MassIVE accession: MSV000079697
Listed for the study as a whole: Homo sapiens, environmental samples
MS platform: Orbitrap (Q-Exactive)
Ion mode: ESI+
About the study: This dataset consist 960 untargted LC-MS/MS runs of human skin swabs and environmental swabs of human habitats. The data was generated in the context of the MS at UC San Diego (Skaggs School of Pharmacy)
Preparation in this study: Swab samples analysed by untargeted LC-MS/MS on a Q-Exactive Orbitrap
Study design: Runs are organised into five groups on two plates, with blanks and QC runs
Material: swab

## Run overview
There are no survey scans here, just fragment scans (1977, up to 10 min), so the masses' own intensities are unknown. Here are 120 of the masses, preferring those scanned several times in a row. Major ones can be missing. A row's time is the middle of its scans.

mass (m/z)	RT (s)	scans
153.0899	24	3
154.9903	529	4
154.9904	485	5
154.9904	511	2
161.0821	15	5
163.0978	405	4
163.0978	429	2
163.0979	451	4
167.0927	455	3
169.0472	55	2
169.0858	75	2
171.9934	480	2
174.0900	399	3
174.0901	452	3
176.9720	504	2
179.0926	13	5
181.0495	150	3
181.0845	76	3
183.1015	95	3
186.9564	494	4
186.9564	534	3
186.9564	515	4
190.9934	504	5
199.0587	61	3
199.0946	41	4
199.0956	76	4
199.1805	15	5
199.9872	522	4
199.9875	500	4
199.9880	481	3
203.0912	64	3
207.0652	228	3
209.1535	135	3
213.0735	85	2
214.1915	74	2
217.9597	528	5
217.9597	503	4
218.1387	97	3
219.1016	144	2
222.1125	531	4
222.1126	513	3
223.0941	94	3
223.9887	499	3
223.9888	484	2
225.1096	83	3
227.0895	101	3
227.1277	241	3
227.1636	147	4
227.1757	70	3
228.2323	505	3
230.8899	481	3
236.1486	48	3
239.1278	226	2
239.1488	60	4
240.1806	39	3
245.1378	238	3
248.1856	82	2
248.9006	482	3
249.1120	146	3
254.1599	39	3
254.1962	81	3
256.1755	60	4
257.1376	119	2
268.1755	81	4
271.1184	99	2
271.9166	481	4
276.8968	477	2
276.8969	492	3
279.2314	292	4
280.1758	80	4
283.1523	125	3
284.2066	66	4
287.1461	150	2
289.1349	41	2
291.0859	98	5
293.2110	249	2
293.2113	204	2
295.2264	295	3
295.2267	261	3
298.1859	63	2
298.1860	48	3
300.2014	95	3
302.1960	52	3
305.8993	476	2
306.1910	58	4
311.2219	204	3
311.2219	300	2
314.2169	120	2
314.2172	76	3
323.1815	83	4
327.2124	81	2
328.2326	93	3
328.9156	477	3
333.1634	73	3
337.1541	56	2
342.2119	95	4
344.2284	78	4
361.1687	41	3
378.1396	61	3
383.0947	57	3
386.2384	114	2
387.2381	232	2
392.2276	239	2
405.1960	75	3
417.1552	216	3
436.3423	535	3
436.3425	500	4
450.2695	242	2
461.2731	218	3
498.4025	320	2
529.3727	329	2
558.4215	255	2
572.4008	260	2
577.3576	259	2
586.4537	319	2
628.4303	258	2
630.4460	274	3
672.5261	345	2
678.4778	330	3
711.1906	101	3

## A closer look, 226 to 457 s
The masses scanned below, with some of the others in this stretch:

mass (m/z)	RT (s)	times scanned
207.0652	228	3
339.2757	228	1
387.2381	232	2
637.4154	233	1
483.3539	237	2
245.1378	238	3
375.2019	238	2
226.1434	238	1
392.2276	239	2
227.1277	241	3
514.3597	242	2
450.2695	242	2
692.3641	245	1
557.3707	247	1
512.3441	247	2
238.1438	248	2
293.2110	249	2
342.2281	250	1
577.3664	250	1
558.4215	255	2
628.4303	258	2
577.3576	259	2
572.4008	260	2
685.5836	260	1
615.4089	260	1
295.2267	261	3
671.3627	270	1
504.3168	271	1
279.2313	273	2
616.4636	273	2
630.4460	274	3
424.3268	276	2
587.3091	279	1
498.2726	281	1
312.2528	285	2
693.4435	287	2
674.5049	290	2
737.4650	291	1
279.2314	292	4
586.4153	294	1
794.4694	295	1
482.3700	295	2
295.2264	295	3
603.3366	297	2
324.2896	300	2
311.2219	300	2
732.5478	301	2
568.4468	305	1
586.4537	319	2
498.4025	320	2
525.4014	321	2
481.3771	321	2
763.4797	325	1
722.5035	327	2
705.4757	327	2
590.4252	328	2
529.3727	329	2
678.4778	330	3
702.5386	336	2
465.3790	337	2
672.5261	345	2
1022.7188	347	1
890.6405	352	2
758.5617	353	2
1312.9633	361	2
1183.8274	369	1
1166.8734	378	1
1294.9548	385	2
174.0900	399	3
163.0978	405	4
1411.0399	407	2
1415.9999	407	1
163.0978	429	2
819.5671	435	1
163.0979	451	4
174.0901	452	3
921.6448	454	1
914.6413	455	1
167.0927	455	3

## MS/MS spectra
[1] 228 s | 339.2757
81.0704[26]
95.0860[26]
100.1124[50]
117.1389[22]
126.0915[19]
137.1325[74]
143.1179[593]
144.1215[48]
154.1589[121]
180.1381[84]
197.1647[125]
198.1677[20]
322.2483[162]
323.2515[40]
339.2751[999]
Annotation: Likely formula C18H34N4O2 ([M+H]+, ion C18H35N4O2+). Estimated probability 0.82.
Possible structures for C18H34N4O2 [M+H]+ (probability): CC1(C)CC(N=C=O)CC(C)(CNC(=O)NCCCCCCN)C1 (in silico) 20% | something else 80%
Peaks: 339.2751 C18H35N4O2+ (precursor) | 322.2483 C18H32N3O2+ (NH3 lost) | 197.1647 C11H21N2O+ (C7H14N2O lost) | 180.1381 C11H18NO+ (C7H17N3O lost) | 154.1589 C10H20N+ (C8H15N3O2 lost) | 143.1179 C7H15N2O+ (C11H20N2O lost) | 137.1325 C10H17+ | 100.1124 C6H14N+ | 95.0860 C7H11+ | 81.0704 C6H9+

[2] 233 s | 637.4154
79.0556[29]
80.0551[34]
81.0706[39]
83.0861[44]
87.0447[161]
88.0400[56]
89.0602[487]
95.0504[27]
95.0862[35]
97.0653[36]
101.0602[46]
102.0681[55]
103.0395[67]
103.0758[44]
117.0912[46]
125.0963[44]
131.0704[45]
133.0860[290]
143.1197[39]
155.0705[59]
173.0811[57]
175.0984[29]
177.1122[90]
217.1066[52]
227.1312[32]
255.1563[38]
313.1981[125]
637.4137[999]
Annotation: Best ion formula, uncertain: C30H62NaO12+. This ion alone may not settle the call. Estimated probability 0.55.
Peaks: 637.4137 C30H62NaO12+ (precursor) | 313.1981 C15H30NaO5+ | 255.1563 C12H24NaO4+ | 217.1066 C10H17O5+ | 173.0811 C8H13O4+ | 155.0705 C8H11O3+ | 131.0704 C6H11O3+ | 125.0963 C8H13O+ | 117.0912 C6H13O2+ | 103.0758 C5H11O2+ | 103.0395 C4H7O3+ | 101.0602 C5H9O2+ | 97.0653 C6H9O+ | 95.0862 C7H11+ | 89.0602 C4H9O2+ | 87.0447 C4H7O2+ | 83.0861 C6H11+ | 81.0706 C6H9+

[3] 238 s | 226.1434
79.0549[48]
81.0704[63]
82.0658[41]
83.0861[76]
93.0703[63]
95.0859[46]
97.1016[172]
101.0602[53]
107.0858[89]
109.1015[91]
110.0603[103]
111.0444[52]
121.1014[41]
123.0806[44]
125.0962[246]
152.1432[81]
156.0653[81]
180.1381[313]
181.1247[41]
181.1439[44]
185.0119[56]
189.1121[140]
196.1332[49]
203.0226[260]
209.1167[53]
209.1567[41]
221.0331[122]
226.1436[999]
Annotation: Likely formula C12H19NO3 ([M+H]+, ion C12H20NO3+). Estimated probability 0.84.
Peaks: 226.1436 C12H20NO3+ (precursor) | 209.1167 C12H17O3+ (NH3 lost) | 196.1332 C11H18NO2+ (CH2O lost) | 180.1381 C11H18NO+ (CH2O2 lost) | 156.0653 C7H10NO3+ (C5H10 lost) | 152.1432 C10H18N+ (C2H2O3 lost) | 125.0962 C8H13O+ (C4H7NO2 lost) | 123.0806 C8H11O+ (C4H9NO2 lost) | 121.1014 C9H13+ (C3H7NO3 lost) | 111.0444 C6H7O2+ (C6H13NO lost) | 110.0603 C6H8NO+ (C6H12O2 lost) | 109.1015 C8H13+ (C4H7NO3 lost) | 107.0858 C8H11+ (C4H9NO3 lost) | 101.0602 C5H9O2+ (C7H11NO lost) | 97.1016 C7H13+ (C5H7NO3 lost) | 95.0859 C7H11+ (C5H9NO3 lost) | 93.0703 C7H9+ (C5H11NO3 lost) | 83.0861 C6H11+ (C6H9NO3 lost) | 82.0658 C5H8N+ (C7H12O3 lost) | 81.0704 C6H9+ (C6H11NO3 lost) | 79.0549 C6H7+ (C6H13NO3 lost)

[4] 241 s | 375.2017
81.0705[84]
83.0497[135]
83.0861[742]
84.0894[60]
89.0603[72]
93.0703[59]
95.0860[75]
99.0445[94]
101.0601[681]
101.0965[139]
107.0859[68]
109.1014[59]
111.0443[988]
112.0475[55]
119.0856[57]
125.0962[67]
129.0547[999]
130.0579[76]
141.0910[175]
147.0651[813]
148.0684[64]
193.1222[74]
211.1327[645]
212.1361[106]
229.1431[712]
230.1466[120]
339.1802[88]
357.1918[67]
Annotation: Best ion formula, uncertain: C18H31O8+. Estimated probability 0.82.
Peaks: 357.1918 C18H29O7+ (H2O lost) | 339.1802 C18H27O6+ (2 H2O lost) | 229.1431 C12H21O4+ (C6H10O4 lost) | 211.1327 C12H19O3+ (C6H12O5 lost) | 193.1222 C12H17O2+ (C6H14O6 lost) | 147.0651 C6H11O4+ | 141.0910 C8H13O2+ | 129.0547 C6H9O3+ | 125.0962 C8H13O+ | 119.0856 C9H11+ | 111.0443 C6H7O2+ | 109.1014 C8H13+ | 107.0859 C8H11+ | 101.0965 C6H13O+ | 101.0601 C5H9O2+ | 99.0445 C5H7O2+ | 95.0860 C7H11+ | 93.0703 C7H9+ | 89.0603 C4H9O2+ | 83.0861 C6H11+ | 83.0497 C5H7O+ | 81.0705 C6H9+

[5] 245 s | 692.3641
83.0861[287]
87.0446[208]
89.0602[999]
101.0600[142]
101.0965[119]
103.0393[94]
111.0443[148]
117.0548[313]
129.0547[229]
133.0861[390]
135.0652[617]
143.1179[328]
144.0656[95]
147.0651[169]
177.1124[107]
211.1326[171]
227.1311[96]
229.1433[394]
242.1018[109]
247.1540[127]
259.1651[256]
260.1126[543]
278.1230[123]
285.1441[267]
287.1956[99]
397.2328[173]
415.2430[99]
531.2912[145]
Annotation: Small ions: 144.0656 C6H10NO3+, 129.0547 C6H9O3+, 117.0548 C5H9O3+, 111.0443 C6H7O2+, 103.0393 C4H7O3+, 101.0965 C6H13O+, 101.0600 C5H9O2+, 89.0602 C4H9O2+, 87.0446 C4H7O2+, 83.0861 C6H11+. Commonly read as 89.0602 (polyethylene glycol unit), though other structures fit.

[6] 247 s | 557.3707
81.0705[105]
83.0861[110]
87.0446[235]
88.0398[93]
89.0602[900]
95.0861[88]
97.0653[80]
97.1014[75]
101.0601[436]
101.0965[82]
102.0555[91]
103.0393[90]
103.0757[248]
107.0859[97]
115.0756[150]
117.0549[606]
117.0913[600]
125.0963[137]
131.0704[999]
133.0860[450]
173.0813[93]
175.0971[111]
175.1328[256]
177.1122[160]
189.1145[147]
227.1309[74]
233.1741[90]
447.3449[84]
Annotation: Small ions: 131.0704 C6H11O3+, 125.0963 C8H13O+, 117.0913 C6H13O2+, 117.0549 C5H9O3+, 115.0756 C6H11O2+, 107.0859 C8H11+, 103.0757 C5H11O2+, 103.0393 C4H7O3+, 102.0555 C4H8NO2+, 101.0965 C6H13O+, 101.0601 C5H9O2+, 97.1014 C7H13+, 97.0653 C6H9O+, 95.0861 C7H11+, 89.0602 C4H9O2+, 88.0398 C3H6NO2+, 87.0446 C4H7O2+, 83.0861 C6H11+, 81.0705 C6H9+. Commonly read as 89.0602 (polyethylene glycol unit), though other structures fit.

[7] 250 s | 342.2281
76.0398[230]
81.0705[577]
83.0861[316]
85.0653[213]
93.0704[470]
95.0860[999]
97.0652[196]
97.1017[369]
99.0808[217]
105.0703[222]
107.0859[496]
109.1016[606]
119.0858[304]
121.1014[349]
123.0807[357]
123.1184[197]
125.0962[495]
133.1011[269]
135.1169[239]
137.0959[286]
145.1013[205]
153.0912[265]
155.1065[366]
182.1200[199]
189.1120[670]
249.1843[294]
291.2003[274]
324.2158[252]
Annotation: Best ion formula, uncertain: C18H32NO5+. Estimated probability 0.74.
Peaks: 189.1120 C9H17O4+ (C9H15NO lost) | 155.1065 C9H15O2+ (C9H17NO3 lost) | 153.0912 C9H13O2+ (C9H19NO3 lost) | 145.1013 C11H13+ | 137.0959 C9H13O+ | 135.1169 C10H15+ | 125.0962 C8H13O+ | 123.0807 C8H11O+ | 121.1014 C9H13+ | 119.0858 C9H11+ | 109.1016 C8H13+ | 107.0859 C8H11+ | 105.0703 C8H9+ | 99.0808 C6H11O+ | 97.1017 C7H13+ | 97.0652 C6H9O+ | 95.0860 C7H11+ | 93.0704 C7H9+ | 85.0653 C5H9O+ | 83.0861 C6H11+ | 81.0705 C6H9+ | 76.0398 C2H6NO2+

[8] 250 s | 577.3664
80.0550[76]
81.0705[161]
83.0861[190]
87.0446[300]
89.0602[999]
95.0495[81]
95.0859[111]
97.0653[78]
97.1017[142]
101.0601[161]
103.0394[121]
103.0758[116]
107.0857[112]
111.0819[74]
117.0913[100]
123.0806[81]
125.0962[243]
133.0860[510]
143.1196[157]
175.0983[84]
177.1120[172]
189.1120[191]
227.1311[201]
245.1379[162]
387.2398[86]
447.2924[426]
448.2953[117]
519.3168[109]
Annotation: Small ions: 125.0962 C8H13O+, 123.0806 C8H11O+, 117.0913 C6H13O2+, 107.0857 C8H11+, 103.0758 C5H11O2+, 103.0394 C4H7O3+, 101.0601 C5H9O2+, 97.1017 C7H13+, 97.0653 C6H9O+, 95.0859 C7H11+, 95.0495 C6H7O+, 89.0602 C4H9O2+, 87.0446 C4H7O2+, 83.0861 C6H11+, 81.0705 C6H9+. Commonly read as 89.0602 (polyethylene glycol unit), though other structures fit.

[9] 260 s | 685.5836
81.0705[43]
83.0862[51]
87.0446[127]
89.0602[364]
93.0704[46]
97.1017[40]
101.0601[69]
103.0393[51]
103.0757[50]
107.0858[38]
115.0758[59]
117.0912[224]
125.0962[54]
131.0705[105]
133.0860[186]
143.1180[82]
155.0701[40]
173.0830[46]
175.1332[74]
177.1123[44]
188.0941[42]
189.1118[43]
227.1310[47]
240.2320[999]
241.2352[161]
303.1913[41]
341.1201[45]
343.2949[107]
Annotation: Likely Lauramidopropyl betaine, CCCCCCCCCCCC(=O)NCCC[N+](C)(C)CC(=O)[O-] or a close isomer (C19H38N2O3, [2M+H]+). This ion alone may not settle the call. Estimated probability 0.71.
Peaks: 343.2949 C19H39N2O3+ | 303.1913 C14H27N2O5+ | 240.2320 C15H30NO+ | 189.1118 C9H17O4+ | 175.1332 C9H19O3+ | 173.0830 C9H9N4+ | 155.0701 C8H11O3+ | 143.1180 C7H15N2O+ | 131.0705 C6H11O3+ | 125.0962 C8H13O+ | 117.0912 C6H13O2+ | 115.0758 C6H11O2+ | 103.0757 C5H11O2+ | 103.0393 C4H7O3+ | 101.0601 C5H9O2+ | 93.0704 C7H9+ | 87.0446 C4H7O2+ | 83.0862 C6H11+ | 81.0705 C6H9+

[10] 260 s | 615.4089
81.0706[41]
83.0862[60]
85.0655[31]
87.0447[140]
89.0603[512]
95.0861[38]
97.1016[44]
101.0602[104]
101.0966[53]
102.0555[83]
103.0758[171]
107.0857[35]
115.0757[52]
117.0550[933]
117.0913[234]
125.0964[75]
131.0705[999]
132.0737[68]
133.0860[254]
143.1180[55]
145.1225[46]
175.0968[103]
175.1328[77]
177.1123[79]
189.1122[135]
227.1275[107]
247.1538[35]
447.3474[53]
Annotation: Tentative formulas, best first: C33H59O10+ 0.61. If right, neutral C33H58O10, [M+H]+. Assuming C33H59O10+: fragments: 447.3474 C28H47O4+, 227.1275 C12H19O4+, 189.1122 C9H17O4+, 175.1328 C9H19O3+, 175.0968 C8H15O4+, 145.1225 C8H17O2+, 131.0705 C6H11O3+, 125.0964 C8H13O+, 117.0913 C6H13O2+, 117.0550 C5H9O3+, 115.0757 C6H11O2+, 103.0758 C5H11O2+, 101.0966 C6H13O+, 101.0602 C5H9O2+, 97.1016 C7H13+, 89.0603 C4H9O2+, 87.0447 C4H7O2+, 83.0862 C6H11+, 81.0706 C6H9+.

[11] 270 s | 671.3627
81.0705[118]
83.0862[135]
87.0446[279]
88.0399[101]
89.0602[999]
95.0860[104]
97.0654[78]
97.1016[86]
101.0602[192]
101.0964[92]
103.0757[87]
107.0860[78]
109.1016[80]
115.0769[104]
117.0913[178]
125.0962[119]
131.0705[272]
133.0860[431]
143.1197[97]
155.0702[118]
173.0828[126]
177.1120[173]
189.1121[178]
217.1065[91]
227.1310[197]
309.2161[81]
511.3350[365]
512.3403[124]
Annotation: Small ions: 131.0705 C6H11O3+, 125.0962 C8H13O+, 117.0913 C6H13O2+, 109.1016 C8H13+, 107.0860 C8H11+, 103.0757 C5H11O2+, 101.0964 C6H13O+, 101.0602 C5H9O2+, 97.1016 C7H13+, 97.0654 C6H9O+, 95.0860 C7H11+, 89.0602 C4H9O2+, 88.0399 C3H6NO2+, 87.0446 C4H7O2+, 83.0862 C6H11+, 81.0705 C6H9+. Commonly read as 89.0602 (polyethylene glycol unit), though other structures fit.

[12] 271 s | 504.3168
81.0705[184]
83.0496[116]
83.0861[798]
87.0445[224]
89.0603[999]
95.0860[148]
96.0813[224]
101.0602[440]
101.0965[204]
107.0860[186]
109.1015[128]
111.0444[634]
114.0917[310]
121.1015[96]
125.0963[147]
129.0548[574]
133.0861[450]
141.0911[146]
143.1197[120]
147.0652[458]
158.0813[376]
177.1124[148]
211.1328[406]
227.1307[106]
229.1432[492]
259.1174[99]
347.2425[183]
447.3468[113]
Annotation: Tentative formulas, best first: C25H46NO9+ 0.80. Assuming C25H46NO9+: assigned ions: 347.2425 C18H35O6+, 259.1174 C12H19O6+, 229.1432 C12H21O4+, 211.1328 C12H19O3+, 158.0813 C7H12NO3+, 147.0652 C6H11O4+, 141.0911 C8H13O2+, 129.0548 C6H9O3+, 125.0963 C8H13O+, 121.1015 C9H13+, 111.0444 C6H7O2+, 109.1015 C8H13+, 107.0860 C8H11+, 101.0965 C6H13O+, 101.0602 C5H9O2+, 95.0860 C7H11+, 89.0603 C4H9O2+, 87.0445 C4H7O2+, 83.0861 C6H11+, 83.0496 C5H7O+, 81.0705 C6H9+.

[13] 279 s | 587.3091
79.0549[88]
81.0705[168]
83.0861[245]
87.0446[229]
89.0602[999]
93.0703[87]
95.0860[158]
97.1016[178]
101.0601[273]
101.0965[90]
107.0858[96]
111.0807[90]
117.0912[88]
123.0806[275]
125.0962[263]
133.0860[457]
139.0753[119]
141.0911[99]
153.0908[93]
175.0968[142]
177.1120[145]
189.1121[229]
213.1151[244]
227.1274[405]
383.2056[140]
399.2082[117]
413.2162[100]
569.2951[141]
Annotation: Best ion formula, uncertain: C29H47O12+. A better scan would help confirm this. Estimated probability 0.76.
Peaks: 569.2951 C29H45O11+ (H2O lost) | 413.2162 C21H33O8+ (C8H14O4 lost) | 383.2056 C20H31O7+ | 227.1274 C12H19O4+ | 189.1121 C9H17O4+ | 175.0968 C8H15O4+ | 153.0908 C9H13O2+ | 141.0911 C8H13O2+ | 139.0753 C8H11O2+ | 125.0962 C8H13O+ | 123.0806 C8H11O+ | 117.0912 C6H13O2+ | 111.0807 C7H11O+ | 107.0858 C8H11+ | 101.0965 C6H13O+ | 101.0601 C5H9O2+ | 97.1016 C7H13+ | 95.0860 C7H11+ | 93.0703 C7H9+ | 89.0602 C4H9O2+ | 87.0446 C4H7O2+ | 83.0861 C6H11+ | 81.0705 C6H9+ | 79.0549 C6H7+

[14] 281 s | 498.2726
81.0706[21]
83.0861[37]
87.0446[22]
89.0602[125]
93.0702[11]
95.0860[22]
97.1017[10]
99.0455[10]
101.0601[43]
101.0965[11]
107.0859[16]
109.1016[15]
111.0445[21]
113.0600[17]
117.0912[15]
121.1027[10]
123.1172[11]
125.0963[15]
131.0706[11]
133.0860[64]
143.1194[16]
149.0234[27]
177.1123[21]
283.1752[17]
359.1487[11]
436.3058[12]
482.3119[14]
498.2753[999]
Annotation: Small ions: 131.0706 C6H11O3+, 125.0963 C8H13O+, 123.1172 C9H15+, 117.0912 C6H13O2+, 113.0600 C6H9O2+, 111.0445 C6H7O2+, 109.1016 C8H13+, 107.0859 C8H11+, 101.0965 C6H13O+, 101.0601 C5H9O2+, 97.1017 C7H13+, 95.0860 C7H11+, 93.0702 C7H9+, 89.0602 C4H9O2+, 87.0446 C4H7O2+, 83.0861 C6H11+, 81.0706 C6H9+. Commonly read as 89.0602 (polyethylene glycol unit), though other structures fit. Tentative formulas, best first: C22H44NO9S+ 0.20.

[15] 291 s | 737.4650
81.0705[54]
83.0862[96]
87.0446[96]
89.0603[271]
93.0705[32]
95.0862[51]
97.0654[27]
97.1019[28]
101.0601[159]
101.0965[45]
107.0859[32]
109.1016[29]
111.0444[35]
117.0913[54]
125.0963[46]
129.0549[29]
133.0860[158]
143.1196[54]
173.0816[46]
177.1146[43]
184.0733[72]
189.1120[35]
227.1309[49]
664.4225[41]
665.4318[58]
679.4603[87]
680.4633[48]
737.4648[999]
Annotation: Small ions: 129.0549 C6H9O3+, 125.0963 C8H13O+, 117.0913 C6H13O2+, 111.0444 C6H7O2+, 109.1016 C8H13+, 107.0859 C8H11+, 101.0965 C6H13O+, 101.0601 C5H9O2+, 97.1019 C7H13+, 97.0654 C6H9O+, 95.0862 C7H11+, 93.0705 C7H9+, 89.0603 C4H9O2+, 87.0446 C4H7O2+, 83.0862 C6H11+, 81.0705 C6H9+. Commonly read as 89.0603 (polyethylene glycol unit), though other structures fit.

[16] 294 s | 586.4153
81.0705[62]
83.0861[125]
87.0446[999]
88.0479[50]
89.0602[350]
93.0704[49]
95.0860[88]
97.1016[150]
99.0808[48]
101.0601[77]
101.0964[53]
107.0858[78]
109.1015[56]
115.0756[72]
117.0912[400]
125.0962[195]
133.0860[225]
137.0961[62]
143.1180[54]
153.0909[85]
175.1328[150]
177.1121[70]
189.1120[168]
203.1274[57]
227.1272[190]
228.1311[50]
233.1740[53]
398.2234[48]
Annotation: Best ion formula, uncertain: C28H60NO11+. Estimated probability 0.59.
Peaks: 227.1272 C12H19O4+ | 203.1274 C10H19O4+ | 189.1120 C9H17O4+ | 175.1328 C9H19O3+ | 153.0909 C9H13O2+ | 137.0961 C9H13O+ | 125.0962 C8H13O+ | 117.0912 C6H13O2+ | 115.0756 C6H11O2+ | 109.1015 C8H13+ | 107.0858 C8H11+ | 101.0964 C6H13O+ | 101.0601 C5H9O2+ | 99.0808 C6H11O+ | 97.1016 C7H13+ | 95.0860 C7H11+ | 93.0704 C7H9+ | 89.0602 C4H9O2+ | 87.0446 C4H7O2+ | 83.0861 C6H11+ | 81.0705 C6H9+

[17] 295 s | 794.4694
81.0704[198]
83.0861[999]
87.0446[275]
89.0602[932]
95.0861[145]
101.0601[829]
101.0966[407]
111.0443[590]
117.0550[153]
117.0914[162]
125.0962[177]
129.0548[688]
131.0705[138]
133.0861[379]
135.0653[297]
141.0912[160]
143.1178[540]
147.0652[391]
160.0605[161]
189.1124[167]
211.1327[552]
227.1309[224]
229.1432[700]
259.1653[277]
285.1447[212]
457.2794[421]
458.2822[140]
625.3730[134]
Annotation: Small ions: 141.0912 C8H13O2+, 131.0705 C6H11O3+, 129.0548 C6H9O3+, 125.0962 C8H13O+, 117.0914 C6H13O2+, 117.0550 C5H9O3+, 111.0443 C6H7O2+, 101.0966 C6H13O+, 101.0601 C5H9O2+, 95.0861 C7H11+, 89.0602 C4H9O2+, 87.0446 C4H7O2+, 83.0861 C6H11+, 81.0704 C6H9+. Commonly read as 89.0602 (polyethylene glycol unit), though other structures fit.

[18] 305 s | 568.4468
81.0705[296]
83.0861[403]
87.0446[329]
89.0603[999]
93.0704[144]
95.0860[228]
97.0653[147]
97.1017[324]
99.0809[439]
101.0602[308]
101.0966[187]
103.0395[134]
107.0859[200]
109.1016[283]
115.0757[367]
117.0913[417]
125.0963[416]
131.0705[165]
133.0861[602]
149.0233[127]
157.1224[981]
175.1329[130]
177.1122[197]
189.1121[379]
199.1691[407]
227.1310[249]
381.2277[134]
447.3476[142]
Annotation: Small ions: 131.0705 C6H11O3+, 125.0963 C8H13O+, 117.0913 C6H13O2+, 115.0757 C6H11O2+, 109.1016 C8H13+, 107.0859 C8H11+, 103.0395 C4H7O3+, 101.0966 C6H13O+, 101.0602 C5H9O2+, 99.0809 C6H11O+, 97.1017 C7H13+, 97.0653 C6H9O+, 95.0860 C7H11+, 93.0704 C7H9+, 89.0603 C4H9O2+, 87.0446 C4H7O2+, 83.0861 C6H11+, 81.0705 C6H9+. Commonly read as 89.0603 (polyethylene glycol unit), though other structures fit.

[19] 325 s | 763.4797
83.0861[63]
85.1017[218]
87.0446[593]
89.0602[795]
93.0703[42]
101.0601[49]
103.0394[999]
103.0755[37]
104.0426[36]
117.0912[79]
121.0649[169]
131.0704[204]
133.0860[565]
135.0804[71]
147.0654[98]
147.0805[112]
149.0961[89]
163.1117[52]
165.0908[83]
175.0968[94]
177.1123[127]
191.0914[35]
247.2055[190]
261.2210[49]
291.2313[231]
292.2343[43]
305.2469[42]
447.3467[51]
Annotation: Small ions: 131.0704 C6H11O3+, 121.0649 C8H9O+, 117.0912 C6H13O2+, 103.0394 C4H7O3+, 89.0602 C4H9O2+, 87.0446 C4H7O2+, 85.1017 C6H13+, 83.0861 C6H11+. Commonly read as 89.0602 (polyethylene glycol unit), though other structures fit.

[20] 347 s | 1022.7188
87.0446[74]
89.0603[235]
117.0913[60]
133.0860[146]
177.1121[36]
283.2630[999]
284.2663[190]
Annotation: Likely formula C50H100O19 ([M+NH4]+, ion C50H104NO19+). Estimated probability 0.90.
Possible structures for C50H100O19 [M+NH4]+ (probability): CCCCCCCCCCCCCCCC(=O)OCCOCCOCCOCCOCCOCCOCCOCCOCCOCCOCCOCCOCCOCCOCCOCCOCCO (in silico) 18% | something else 82%
Peaks: 283.2630 C18H35O2+ | 117.0913 C6H13O2+ | 89.0603 C4H9O2+ | 87.0446 C4H7O2+

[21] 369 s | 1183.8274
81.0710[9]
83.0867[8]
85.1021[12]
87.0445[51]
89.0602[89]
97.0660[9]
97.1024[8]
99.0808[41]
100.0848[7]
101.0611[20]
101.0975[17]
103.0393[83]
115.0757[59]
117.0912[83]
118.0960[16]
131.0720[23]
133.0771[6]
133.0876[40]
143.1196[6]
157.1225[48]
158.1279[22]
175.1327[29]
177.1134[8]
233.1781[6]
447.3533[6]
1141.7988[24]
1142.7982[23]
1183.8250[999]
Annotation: Small ions: 157.1225 C9H17O2+, 117.0912 C6H13O2+, 115.0757 C6H11O2+, 103.0393 C4H7O3+, 99.0808 C6H11O+, 89.0602 C4H9O2+, 87.0445 C4H7O2+. Commonly read as 89.0602 (polyethylene glycol unit), though other structures fit.

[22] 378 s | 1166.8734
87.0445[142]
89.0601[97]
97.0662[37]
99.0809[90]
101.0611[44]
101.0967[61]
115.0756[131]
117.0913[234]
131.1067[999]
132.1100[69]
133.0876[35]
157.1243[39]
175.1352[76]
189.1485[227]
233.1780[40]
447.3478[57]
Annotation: Small ions: 131.1067 C7H15O2+, 117.0913 C6H13O2+, 115.0756 C6H11O2+, 101.0967 C6H13O+, 99.0809 C6H11O+, 89.0601 C4H9O2+, 87.0445 C4H7O2+.

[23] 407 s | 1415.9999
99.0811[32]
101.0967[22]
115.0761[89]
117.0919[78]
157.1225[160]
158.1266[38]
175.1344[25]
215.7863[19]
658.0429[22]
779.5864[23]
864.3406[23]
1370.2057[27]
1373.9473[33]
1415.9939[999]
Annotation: Small ions: 157.1225 C9H17O2+, 117.0919 C6H13O2+, 115.0761 C6H11O2+, 101.0967 C6H13O+, 99.0811 C6H11O+.

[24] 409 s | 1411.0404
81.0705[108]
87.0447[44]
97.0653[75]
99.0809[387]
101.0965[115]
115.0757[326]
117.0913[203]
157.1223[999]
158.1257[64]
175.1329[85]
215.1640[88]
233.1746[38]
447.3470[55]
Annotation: Small ions: 117.0913 C6H13O2+, 115.0757 C6H11O2+, 101.0965 C6H13O+, 99.0809 C6H11O+, 97.0653 C6H9O+, 81.0705 C6H9+.

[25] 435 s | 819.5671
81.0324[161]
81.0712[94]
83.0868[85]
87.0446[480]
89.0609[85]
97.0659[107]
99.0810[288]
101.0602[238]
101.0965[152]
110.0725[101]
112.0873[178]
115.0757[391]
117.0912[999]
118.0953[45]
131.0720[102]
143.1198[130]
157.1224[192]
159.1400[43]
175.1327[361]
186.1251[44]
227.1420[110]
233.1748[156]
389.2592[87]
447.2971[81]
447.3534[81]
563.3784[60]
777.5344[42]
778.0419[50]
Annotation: Small ions: 157.1224 C9H17O2+, 117.0912 C6H13O2+, 115.0757 C6H11O2+, 112.0873 C5H10N3+, 101.0965 C6H13O+, 101.0602 C5H9O2+, 99.0810 C6H11O+, 87.0446 C4H7O2+.

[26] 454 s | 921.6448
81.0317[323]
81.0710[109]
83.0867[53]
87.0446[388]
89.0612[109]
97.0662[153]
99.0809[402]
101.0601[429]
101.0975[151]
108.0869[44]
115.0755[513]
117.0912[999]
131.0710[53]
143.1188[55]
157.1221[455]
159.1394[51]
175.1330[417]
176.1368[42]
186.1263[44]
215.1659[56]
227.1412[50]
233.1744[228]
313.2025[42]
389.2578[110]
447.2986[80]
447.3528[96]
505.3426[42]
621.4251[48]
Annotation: Small ions: 143.1188 C7H15N2O+, 131.0710 C6H11O3+, 117.0912 C6H13O2+, 115.0755 C6H11O2+, 101.0601 C5H9O2+, 99.0809 C6H11O+, 87.0446 C4H7O2+.

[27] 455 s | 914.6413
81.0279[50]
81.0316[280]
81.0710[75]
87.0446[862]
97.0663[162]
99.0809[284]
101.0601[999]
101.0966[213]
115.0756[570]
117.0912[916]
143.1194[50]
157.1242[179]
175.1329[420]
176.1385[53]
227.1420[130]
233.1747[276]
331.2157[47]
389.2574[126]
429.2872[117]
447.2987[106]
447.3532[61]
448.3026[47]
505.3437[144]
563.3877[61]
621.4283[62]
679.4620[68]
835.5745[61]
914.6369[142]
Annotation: Small ions: 117.0912 C6H13O2+, 115.0756 C6H11O2+, 101.0966 C6H13O+, 101.0601 C5H9O2+, 99.0809 C6H11O+, 87.0446 C4H7O2+.

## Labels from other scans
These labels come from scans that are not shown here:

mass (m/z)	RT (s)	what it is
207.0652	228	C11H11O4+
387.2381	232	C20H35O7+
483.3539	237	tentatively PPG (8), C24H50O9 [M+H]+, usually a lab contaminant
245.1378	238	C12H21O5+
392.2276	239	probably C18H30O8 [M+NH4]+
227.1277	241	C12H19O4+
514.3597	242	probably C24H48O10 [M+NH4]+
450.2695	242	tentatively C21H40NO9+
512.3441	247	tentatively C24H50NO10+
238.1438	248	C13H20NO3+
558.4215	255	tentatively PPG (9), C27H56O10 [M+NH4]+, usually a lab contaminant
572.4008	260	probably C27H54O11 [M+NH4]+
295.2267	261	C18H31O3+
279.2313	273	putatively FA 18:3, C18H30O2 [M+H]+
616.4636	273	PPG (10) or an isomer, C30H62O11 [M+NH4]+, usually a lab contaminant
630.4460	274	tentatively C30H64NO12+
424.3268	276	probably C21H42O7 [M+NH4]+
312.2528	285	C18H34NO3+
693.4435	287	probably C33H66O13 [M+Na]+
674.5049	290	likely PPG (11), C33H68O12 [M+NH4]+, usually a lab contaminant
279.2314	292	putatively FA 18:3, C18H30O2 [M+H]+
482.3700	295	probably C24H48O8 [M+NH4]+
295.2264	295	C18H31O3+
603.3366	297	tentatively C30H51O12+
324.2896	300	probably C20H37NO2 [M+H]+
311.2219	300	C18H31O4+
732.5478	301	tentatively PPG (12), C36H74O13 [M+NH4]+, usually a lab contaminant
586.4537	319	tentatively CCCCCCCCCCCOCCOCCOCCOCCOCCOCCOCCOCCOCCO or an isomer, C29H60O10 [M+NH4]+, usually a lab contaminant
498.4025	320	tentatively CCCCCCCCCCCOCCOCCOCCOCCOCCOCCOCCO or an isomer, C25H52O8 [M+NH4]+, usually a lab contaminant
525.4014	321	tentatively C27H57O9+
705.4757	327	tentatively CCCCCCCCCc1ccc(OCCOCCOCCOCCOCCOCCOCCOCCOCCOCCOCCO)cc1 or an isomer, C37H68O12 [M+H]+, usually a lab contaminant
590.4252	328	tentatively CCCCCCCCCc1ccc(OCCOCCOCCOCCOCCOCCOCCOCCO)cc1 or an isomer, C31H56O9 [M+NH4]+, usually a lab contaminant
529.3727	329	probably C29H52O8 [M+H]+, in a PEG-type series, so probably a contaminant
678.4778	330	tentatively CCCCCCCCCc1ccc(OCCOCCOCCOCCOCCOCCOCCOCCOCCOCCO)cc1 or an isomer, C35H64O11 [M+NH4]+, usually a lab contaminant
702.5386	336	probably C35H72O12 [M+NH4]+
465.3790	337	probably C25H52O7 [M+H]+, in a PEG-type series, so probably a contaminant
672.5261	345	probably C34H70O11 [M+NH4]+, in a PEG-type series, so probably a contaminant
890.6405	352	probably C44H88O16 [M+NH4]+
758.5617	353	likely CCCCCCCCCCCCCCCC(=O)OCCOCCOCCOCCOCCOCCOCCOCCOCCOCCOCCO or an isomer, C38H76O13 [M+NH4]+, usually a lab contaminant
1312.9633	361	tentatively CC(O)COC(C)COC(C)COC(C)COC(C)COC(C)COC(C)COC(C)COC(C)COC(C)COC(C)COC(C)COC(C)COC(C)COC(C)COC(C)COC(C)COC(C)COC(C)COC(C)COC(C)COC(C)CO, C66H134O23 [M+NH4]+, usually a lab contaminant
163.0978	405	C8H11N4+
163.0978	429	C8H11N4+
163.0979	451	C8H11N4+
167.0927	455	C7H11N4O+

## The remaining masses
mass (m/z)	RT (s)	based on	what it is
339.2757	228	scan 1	probably C18H34N4O2 [M+H]+
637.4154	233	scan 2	tentatively C30H62NaO12+
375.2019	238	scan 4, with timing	probably [M+H]+ of the molecule that gives 392.2276 (C18H30O8)
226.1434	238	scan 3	probably C12H19NO3 [M+H]+
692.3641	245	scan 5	unlabelled
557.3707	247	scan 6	unlabelled
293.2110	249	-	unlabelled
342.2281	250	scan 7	tentatively C18H32NO5+
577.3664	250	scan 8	unlabelled
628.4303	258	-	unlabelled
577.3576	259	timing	probably [M+Na]+ of the molecule that gives 572.4008 (C27H54O11)
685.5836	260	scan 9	likely Lauramidopropyl betaine or an isomer, C19H38N2O3 [2M+H]+, usually a lab contaminant
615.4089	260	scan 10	unlabelled
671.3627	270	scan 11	unlabelled
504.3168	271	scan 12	unlabelled
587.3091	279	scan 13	tentatively C29H47O12+
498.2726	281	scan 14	unlabelled
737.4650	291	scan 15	unlabelled
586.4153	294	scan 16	tentatively C28H60NO11+
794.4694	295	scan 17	unlabelled
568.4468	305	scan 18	unlabelled
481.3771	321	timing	probably [M+H]+ of the molecule that gives 498.4025 (tentatively CCCCCCCCCCCOCCOCCOCCOCCOCCOCCOCCO or an isomer), usually a lab contaminant
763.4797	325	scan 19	unlabelled
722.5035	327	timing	probably [M+NH4]+ of the molecule that gives 705.4757 (C37H68O12), usually a lab contaminant
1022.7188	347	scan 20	probably C50H100O19 [M+NH4]+
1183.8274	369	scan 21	unlabelled
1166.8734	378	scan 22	unlabelled
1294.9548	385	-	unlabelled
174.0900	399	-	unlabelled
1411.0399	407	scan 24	unlabelled
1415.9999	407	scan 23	unlabelled
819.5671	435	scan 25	unlabelled
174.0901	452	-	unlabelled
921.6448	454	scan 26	unlabelled
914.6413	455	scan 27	unlabelled

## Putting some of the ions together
- At 239 s, 2 masses probably come from one molecule, C18H30O8: 392.2276 [M+NH4]+ and 375.2019 [M+H]+.
- At 260 s, 2 masses probably come from one molecule, C27H54O11: 572.4008 [M+NH4]+ and 577.3576 [M+Na]+.
- At 320 s, 2 masses probably come from one molecule, tentatively CCCCCCCCCCCOCCOCCOCCOCCOCCOCCOCCO or an isomer (C25H52O8), usually a lab contaminant: 498.4025 [M+NH4]+ and 481.3771 [M+H]+.
- At 327 s, 2 masses probably come from one molecule, tentatively CCCCCCCCCc1ccc(OCCOCCOCCOCCOCCOCCOCCOCCOCCOCCOCCO)cc1 or an isomer (C37H68O12), usually a lab contaminant: 705.4757 [M+H]+ and 722.5035 [M+NH4]+.